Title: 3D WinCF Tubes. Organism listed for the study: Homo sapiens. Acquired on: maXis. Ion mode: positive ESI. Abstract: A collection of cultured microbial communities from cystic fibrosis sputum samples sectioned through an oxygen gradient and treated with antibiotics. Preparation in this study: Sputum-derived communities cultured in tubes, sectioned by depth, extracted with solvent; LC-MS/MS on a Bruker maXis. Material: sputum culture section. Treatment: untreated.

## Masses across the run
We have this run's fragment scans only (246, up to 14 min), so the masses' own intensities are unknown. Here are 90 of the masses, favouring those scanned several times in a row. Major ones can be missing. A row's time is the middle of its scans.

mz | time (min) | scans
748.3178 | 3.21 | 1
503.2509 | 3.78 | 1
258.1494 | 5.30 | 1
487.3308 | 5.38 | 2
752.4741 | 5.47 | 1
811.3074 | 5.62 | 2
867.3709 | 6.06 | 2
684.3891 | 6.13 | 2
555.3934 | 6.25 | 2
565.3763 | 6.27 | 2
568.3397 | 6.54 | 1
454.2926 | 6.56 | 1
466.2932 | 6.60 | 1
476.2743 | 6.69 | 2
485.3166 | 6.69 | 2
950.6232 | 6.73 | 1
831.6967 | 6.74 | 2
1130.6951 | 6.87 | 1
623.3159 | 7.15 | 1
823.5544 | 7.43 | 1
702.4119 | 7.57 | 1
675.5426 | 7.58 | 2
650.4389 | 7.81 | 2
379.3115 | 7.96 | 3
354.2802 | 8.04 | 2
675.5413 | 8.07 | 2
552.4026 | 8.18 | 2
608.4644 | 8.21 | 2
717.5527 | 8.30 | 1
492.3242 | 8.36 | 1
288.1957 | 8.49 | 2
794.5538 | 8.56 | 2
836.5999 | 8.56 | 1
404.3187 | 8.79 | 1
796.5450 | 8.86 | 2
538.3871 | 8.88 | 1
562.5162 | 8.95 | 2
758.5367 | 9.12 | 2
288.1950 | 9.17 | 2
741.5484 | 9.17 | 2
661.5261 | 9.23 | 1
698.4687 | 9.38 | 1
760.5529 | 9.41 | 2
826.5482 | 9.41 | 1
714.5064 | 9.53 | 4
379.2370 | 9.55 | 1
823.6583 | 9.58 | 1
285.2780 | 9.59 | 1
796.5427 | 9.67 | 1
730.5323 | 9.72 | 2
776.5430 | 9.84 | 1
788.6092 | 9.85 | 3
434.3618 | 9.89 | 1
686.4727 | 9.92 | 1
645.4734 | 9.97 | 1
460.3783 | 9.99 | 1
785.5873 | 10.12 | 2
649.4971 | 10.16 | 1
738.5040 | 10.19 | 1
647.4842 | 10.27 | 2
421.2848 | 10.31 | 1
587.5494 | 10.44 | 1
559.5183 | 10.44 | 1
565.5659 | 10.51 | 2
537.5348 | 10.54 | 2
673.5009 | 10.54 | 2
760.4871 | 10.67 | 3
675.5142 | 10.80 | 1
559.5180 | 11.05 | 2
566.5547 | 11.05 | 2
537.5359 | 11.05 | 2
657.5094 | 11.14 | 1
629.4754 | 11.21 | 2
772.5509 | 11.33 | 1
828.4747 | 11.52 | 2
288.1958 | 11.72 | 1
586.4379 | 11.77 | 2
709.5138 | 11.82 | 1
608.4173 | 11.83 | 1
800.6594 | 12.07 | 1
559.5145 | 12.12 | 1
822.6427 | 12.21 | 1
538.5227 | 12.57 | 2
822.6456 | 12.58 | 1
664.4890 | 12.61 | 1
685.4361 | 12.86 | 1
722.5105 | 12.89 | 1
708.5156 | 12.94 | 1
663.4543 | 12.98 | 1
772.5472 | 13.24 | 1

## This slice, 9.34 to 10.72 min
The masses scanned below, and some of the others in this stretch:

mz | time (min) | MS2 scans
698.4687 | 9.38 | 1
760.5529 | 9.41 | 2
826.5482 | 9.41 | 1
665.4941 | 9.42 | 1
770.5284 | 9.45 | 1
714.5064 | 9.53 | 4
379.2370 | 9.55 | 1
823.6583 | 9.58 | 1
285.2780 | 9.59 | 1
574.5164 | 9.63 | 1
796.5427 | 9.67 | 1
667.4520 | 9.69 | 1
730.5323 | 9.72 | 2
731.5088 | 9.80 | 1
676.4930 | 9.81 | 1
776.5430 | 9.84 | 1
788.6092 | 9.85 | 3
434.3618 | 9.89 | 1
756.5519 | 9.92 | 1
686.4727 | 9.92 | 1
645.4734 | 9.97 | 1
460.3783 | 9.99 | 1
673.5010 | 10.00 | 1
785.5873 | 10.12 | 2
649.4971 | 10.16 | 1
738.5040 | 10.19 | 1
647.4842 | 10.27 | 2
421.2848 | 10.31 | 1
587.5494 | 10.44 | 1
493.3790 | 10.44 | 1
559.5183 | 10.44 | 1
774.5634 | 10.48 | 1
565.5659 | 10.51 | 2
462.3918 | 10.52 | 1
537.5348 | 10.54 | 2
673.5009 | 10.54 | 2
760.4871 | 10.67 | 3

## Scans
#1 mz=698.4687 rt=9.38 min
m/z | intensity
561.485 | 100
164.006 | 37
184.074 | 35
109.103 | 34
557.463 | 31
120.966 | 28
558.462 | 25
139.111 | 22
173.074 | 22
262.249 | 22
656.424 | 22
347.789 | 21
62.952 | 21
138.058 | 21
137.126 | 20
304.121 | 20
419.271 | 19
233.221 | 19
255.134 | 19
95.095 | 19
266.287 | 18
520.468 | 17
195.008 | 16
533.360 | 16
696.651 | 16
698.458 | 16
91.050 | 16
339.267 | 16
A weak lead: PE 31:1, C36H70NO8P, [M+Na]+. Another ion of the same compound would help confirm this. (p = 0.60).
Peak assignments:
139.111 C9H15O+
164.006 C2H8NNaO4P+
262.249 C16H33NNa+
561.485 C34H66NaO4+ (C2H4NO4P lost)
656.424 C33H64NNaO8P+ (C3H6 lost)

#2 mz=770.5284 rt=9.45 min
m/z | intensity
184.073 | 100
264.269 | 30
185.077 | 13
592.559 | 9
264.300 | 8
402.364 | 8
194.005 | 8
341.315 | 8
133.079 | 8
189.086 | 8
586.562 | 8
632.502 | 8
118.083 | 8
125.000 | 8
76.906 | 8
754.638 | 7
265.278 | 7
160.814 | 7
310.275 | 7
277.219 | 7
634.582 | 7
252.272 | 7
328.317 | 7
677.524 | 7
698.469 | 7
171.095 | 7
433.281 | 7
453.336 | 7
Likely the lipid PC 34:3;O2 (C42H78NO10P, [M+H-H2O]+). (p = 0.74).
Peak assignments:
125.000 C2H6O4P+
194.005 CH9NO8P+
264.269 C18H34N+
310.275 C19H36NO2+
328.317 C20H42NO2+
677.524 C41H74O5P+ (CH3NO4 lost)
698.469 C38H69NO8P+ (C4H8O lost)

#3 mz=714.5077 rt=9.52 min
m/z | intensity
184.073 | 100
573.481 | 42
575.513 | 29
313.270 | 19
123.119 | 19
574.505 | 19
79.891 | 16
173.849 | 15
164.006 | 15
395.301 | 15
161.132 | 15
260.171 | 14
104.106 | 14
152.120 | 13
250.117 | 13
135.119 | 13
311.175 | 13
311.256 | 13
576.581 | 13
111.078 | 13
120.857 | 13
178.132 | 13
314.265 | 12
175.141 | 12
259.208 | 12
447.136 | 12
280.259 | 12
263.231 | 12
Best ion formula, uncertain: C39H73NO8P+.

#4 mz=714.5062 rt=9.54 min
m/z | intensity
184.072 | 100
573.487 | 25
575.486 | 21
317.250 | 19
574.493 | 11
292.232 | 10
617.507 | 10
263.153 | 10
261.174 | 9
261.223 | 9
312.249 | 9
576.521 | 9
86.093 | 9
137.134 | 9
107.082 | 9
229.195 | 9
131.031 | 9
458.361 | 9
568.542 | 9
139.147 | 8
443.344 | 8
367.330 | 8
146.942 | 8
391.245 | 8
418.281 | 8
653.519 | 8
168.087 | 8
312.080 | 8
Best ion formula, uncertain: C39H73NO8P+. (p = 0.78). Class: Glycerophospholipids.
Peak assignments:
139.147 C10H19+
168.087 C5H14NO5+
229.195 C17H25+
391.245 C23H35O5+
458.361 C29H48NO3+
573.487 C37H65O4+ (C2H8NO4P lost)
617.507 C39H69O5+ (H4NO3P lost)

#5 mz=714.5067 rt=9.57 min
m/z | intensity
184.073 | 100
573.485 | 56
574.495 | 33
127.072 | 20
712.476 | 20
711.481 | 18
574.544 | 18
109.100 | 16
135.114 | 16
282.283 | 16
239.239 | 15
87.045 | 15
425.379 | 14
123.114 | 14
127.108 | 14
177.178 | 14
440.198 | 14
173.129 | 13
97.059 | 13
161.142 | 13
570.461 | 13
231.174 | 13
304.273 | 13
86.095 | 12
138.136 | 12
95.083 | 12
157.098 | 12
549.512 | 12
Best ion formula, uncertain: C39H73NO8P+. (p = 0.85). Class: Glycerophospholipids.
Peak assignments:
86.095 C5H12N+
109.100 C8H13+
231.174 C16H23O+
425.379 C30H49O+
570.461 C33H65NO4P+ (C6H8O4 lost)
573.485 C37H65O4+ (C2H8NO4P lost)
574.495 C33H69NO4P+ (C6H4O4 lost)

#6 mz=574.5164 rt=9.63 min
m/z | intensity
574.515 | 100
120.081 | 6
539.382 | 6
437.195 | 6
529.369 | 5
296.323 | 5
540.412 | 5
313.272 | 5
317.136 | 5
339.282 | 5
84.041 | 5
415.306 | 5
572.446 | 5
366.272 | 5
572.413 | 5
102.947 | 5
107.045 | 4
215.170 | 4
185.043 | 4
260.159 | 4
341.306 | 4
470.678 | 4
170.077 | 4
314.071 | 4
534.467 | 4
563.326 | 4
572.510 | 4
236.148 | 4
Ion formula C35H69NNaO3+; adduct and structure open. Another ion of the same compound would help confirm this.

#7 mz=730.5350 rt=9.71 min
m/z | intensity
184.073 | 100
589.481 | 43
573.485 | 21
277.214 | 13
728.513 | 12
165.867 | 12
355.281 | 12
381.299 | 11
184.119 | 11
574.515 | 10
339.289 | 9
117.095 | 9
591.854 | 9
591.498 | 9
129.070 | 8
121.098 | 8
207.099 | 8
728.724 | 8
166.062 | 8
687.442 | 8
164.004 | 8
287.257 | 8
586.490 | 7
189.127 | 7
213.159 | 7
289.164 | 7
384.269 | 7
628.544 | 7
Lipid: PC 32:2 (C40H76NO8P, [M+H]+).
Peak assignments:
129.070 C10H9+
166.062 C5H13NO3P+
189.127 C13H17O+
207.099 C12H15O3+
277.214 C18H29O2+
287.257 C17H35O3+
339.289 C21H39O3+
355.281 C21H39O4+
381.299 C23H41O4+
384.269 C28H34N+
573.485 C37H65O4+
574.515 C37H68NO3+ (C3H9O5P lost)
586.490 C34H69NO4P+ (C6H8O4 lost)
589.481 C37H65O5+
591.498 C37H67O5+ (C3H10NO3P lost)

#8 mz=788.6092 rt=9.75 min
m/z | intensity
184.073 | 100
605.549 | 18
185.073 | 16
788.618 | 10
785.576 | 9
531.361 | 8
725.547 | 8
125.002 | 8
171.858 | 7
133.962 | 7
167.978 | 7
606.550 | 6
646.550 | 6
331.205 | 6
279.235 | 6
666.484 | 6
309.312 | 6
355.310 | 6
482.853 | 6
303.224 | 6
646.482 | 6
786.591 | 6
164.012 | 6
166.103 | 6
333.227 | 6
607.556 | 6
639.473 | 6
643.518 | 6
A weak lead: PC 36:1, C44H86NO8P, [M+H]+. (p = 0.57).
Peak assignments:
309.312 C21H41O+
605.549 C39H73O4+ (C5H14NO4P lost)
646.482 C35H69NO7P+ (C9H18O lost)
646.550 C37H77NO5P+ (C7H10O3 lost)
725.547 C42H78O7P+
788.618 C44H87NO8P+ (precursor)

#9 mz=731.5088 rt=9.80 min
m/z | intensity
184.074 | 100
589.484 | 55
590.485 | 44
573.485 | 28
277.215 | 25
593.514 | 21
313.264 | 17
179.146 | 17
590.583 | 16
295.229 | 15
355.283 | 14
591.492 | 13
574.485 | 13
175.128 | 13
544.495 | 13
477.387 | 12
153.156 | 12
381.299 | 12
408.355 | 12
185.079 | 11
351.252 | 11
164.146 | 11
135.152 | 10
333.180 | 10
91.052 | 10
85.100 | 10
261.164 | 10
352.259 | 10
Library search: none. No confident formula. Precursor loses C2H8NO4P to 590.485. Small ions: 85.100 C6H13+.

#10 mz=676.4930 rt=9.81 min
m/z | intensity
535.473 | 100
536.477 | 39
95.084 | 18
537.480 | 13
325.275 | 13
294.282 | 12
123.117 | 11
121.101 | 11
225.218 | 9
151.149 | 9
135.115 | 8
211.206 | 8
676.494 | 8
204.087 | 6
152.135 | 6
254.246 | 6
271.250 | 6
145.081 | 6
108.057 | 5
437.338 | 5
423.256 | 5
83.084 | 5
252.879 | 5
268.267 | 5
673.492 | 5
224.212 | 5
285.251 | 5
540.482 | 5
[M+H]+ of PE 31:1, C36H70NO8P (rule-based lipid annotation).
Peak assignments:
121.101 C9H13+
123.117 C9H15+
135.115 C10H15+
151.149 C11H19+
204.087 C8H14NO5+
211.206 C14H27O+
254.246 C16H32NO+
437.338 C23H50O5P+
535.473 C34H63O4+ (C2H8NO4P lost)
676.494 C36H71NO8P+ (precursor)

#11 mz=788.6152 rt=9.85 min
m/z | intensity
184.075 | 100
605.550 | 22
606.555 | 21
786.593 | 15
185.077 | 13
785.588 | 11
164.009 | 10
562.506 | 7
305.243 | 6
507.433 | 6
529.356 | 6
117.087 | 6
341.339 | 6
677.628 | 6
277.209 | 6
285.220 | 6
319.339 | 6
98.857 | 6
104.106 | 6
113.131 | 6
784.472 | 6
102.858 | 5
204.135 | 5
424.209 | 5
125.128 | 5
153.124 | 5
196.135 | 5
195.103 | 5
PC 36:1, C44H86NO8P, [M+H]+; phosphatidylcholine by its class-specific fragments. Sum composition; the individual chains are not resolved.
Peak assignments:
104.106 C5H14NO+
113.131 C8H17+
164.009 C4H7NO4P+
285.220 C20H29O+
341.339 C22H45O2+
605.550 C39H73O4+ (C5H14NO4P lost)

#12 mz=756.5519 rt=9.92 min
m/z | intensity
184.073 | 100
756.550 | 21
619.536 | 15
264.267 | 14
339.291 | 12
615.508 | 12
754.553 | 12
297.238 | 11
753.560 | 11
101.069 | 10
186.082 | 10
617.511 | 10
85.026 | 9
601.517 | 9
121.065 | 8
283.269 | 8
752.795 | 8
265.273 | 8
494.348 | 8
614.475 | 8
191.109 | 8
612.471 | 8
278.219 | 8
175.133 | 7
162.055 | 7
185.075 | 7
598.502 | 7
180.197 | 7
Lipid: PC 34:3 (C42H78NO8P, [M+H]+).
Peak assignments:
121.065 C8H9O+
162.055 C9H8NO2+
175.133 C9H19O3+
264.267 C18H34N+
601.517 C39H69O4+ (C3H10NO4P lost)
612.471 C35H67NO5P+ (C7H12O3 lost)
614.475 C31H69NO8P+ (C11H10 lost)
615.508 C36H72O5P+ (C6H7NO3 lost)
617.511 C39H69O5+ (C3H10NO3P lost)
756.550 C42H79NO8P+ (precursor)

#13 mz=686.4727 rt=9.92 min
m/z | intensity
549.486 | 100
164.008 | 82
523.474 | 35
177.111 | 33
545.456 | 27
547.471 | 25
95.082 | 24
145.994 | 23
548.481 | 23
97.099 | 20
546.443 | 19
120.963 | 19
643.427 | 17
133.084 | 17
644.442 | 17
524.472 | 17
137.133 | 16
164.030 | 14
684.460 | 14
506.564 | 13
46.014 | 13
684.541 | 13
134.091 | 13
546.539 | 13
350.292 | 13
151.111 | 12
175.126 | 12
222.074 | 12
A weak lead: PE 30:0, C35H70NO8P, [M+Na]+. Another ion of the same compound would help confirm this. (p = 0.53).
Peak assignments:
137.133 C10H17+
151.111 C10H15O+
164.008 C2H8NNaO4P+
523.474 C33H63O4+ (C2H7NNaO4P lost)
548.481 C31H67NO4P+ (C4H3NaO4 lost)
549.486 C33H66NaO4+ (C2H4NO4P lost)
643.427 C33H65NaO8P+ (C2H5N lost)

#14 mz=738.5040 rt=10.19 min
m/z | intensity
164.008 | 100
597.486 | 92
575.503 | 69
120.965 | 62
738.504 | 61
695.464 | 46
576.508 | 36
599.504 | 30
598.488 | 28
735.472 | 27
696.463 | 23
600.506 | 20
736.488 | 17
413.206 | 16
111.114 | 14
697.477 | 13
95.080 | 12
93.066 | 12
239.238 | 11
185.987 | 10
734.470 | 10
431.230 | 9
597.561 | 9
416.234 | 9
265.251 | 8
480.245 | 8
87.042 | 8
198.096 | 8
Ion formula C39H74NNaO8P+; adduct and structure open. (p = 0.95). Class: Glycerophospholipids.
Peak assignments:
164.008 C2H8NNaO4P+
239.238 C16H31O+
480.245 C23H40NNaO6P+
695.464 C37H69NaO8P+ (C2H5N lost)
738.504 C39H74NNaO8P+ (precursor)

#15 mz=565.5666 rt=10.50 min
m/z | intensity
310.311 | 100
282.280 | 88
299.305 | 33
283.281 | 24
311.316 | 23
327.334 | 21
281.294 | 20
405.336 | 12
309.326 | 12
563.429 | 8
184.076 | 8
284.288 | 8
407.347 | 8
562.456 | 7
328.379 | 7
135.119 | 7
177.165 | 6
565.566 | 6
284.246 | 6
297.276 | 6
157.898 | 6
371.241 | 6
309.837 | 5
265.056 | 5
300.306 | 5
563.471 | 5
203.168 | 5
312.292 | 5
Best ion formula, uncertain: C36H73N2O2+. (p = 0.57).
Peak assignments:
281.294 C18H37N2+
282.280 C18H36NO+
297.276 C19H37O2+
299.305 C18H39N2O+
309.326 C20H41N2+
310.311 C20H40NO+
327.334 C20H43N2O+
565.566 C36H73N2O2+ (precursor)
Ranked candidates for C36H72N2O2 [M+H]+:
N-[2-(hexadecanoylamino)ethyl]octadecanamide, CCCCCCCCCCCCCCCCCC(=O)NCCNC(=O)CCCCCCCCCCCCCCC (0.20)
N-[4-(hexadecanoylamino)butyl]hexadecanamide, CCCCCCCCCCCCCCCC(=O)NCCCCNC(=O)CCCCCCCCCCCCCCC (0.08)
other (0.72)

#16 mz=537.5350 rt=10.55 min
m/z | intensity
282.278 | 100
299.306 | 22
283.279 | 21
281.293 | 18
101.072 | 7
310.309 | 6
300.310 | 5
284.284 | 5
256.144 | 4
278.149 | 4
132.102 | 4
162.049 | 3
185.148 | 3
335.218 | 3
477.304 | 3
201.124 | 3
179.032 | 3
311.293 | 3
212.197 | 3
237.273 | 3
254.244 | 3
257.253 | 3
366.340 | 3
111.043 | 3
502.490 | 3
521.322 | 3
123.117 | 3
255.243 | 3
[M+H]+ of C34H68N2O2; a weak lead is N-[2-(hexadecanoylamino)ethyl]hexadecanamide, CCCCCCCCCCCCCCCC(=O)NCCNC(=O)CCCCCCCCCCCCCCC or something close to it. (p = 0.63). Class: Fatty Acyls.
Peak assignments:
101.072 C4H9N2O+
281.293 C18H37N2+
282.278 C18H36NO+
299.306 C18H39N2O+
310.309 C20H40NO+

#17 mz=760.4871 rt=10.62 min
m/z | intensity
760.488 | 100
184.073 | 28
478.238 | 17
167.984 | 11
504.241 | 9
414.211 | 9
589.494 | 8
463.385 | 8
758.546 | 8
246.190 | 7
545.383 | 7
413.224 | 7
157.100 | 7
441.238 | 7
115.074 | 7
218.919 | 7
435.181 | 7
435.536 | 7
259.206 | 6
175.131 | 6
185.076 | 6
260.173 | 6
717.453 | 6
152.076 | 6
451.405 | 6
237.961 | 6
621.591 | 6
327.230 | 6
Precursor ion composition C43H71NO8P+; no structure assigned.
Peak assignments:
115.074 C6H11O2+
157.100 C12H13+
175.131 C9H19O3+
259.206 C18H27O+
441.238 C23H38O6P+
589.494 C41H65O2+ (C2H6NO6P lost)
717.453 C41H66O8P+ (C2H5N lost)
760.488 C43H71NO8P+ (precursor)

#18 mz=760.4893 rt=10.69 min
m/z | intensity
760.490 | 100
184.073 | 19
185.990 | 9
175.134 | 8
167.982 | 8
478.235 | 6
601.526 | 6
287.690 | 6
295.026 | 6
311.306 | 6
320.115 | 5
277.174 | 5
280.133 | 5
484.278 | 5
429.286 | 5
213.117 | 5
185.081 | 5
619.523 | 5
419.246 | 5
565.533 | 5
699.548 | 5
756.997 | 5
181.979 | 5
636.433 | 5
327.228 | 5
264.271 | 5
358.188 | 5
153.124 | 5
The ion is best explained as C43H71NO8P+.
Peak assignments:
185.081 C9H13O4+
280.133 C18H18NO2+
478.235 C25H37NO6P+
484.278 C25H43NO6P+
565.533 C40H69O+ (C3H2NO7P lost)
636.433 C36H63NO6P+ (C7H8O2 lost)
760.490 C43H71NO8P+ (precursor)

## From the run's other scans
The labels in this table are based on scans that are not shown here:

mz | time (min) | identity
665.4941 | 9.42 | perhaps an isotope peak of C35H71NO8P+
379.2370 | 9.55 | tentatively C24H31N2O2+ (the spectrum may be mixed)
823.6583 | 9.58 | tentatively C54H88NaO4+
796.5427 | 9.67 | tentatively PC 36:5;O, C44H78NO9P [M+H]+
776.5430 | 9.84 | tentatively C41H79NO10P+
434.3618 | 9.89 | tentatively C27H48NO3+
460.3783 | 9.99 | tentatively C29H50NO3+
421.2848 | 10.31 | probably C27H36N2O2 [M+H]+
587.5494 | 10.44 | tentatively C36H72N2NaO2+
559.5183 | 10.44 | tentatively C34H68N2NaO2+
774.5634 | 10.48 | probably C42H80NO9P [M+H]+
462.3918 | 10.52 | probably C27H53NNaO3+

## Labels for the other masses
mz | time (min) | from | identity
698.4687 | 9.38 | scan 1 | tentatively PE 31:1, C36H70NO8P [M+Na]+
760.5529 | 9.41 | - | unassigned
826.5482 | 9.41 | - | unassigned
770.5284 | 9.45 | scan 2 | likely PC 34:3;O2, C42H78NO10P [M+H-H2O]+
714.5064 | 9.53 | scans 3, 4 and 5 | tentatively C39H73NO8P+
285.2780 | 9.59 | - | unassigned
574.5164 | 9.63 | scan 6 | probably C35H69NNaO3+
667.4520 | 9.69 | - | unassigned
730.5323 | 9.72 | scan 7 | PC 32:2, C40H76NO8P [M+H]+
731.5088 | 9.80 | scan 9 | unassigned
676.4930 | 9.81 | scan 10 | PE 31:1, C36H70NO8P [M+H]+
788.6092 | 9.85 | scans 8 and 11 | PC 36:1, C44H86NO8P [M+H]+
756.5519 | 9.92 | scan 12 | PC 34:3, C42H78NO8P [M+H]+
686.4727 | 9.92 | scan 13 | tentatively PE 30:0, C35H70NO8P [M+Na]+
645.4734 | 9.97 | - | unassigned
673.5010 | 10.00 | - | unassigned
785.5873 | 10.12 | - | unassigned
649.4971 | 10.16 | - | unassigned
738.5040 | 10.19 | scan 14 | C39H74NNaO8P+
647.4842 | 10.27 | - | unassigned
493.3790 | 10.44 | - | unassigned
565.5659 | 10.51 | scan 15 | tentatively C36H73N2O2+
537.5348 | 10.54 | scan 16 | tentatively N-[2-(hexadecanoylamino)ethyl]hexadecanamide or an isomer, C34H68N2O2 [M+H]+, usually a lab contaminant
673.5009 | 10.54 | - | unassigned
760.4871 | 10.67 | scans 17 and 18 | C43H71NO8P+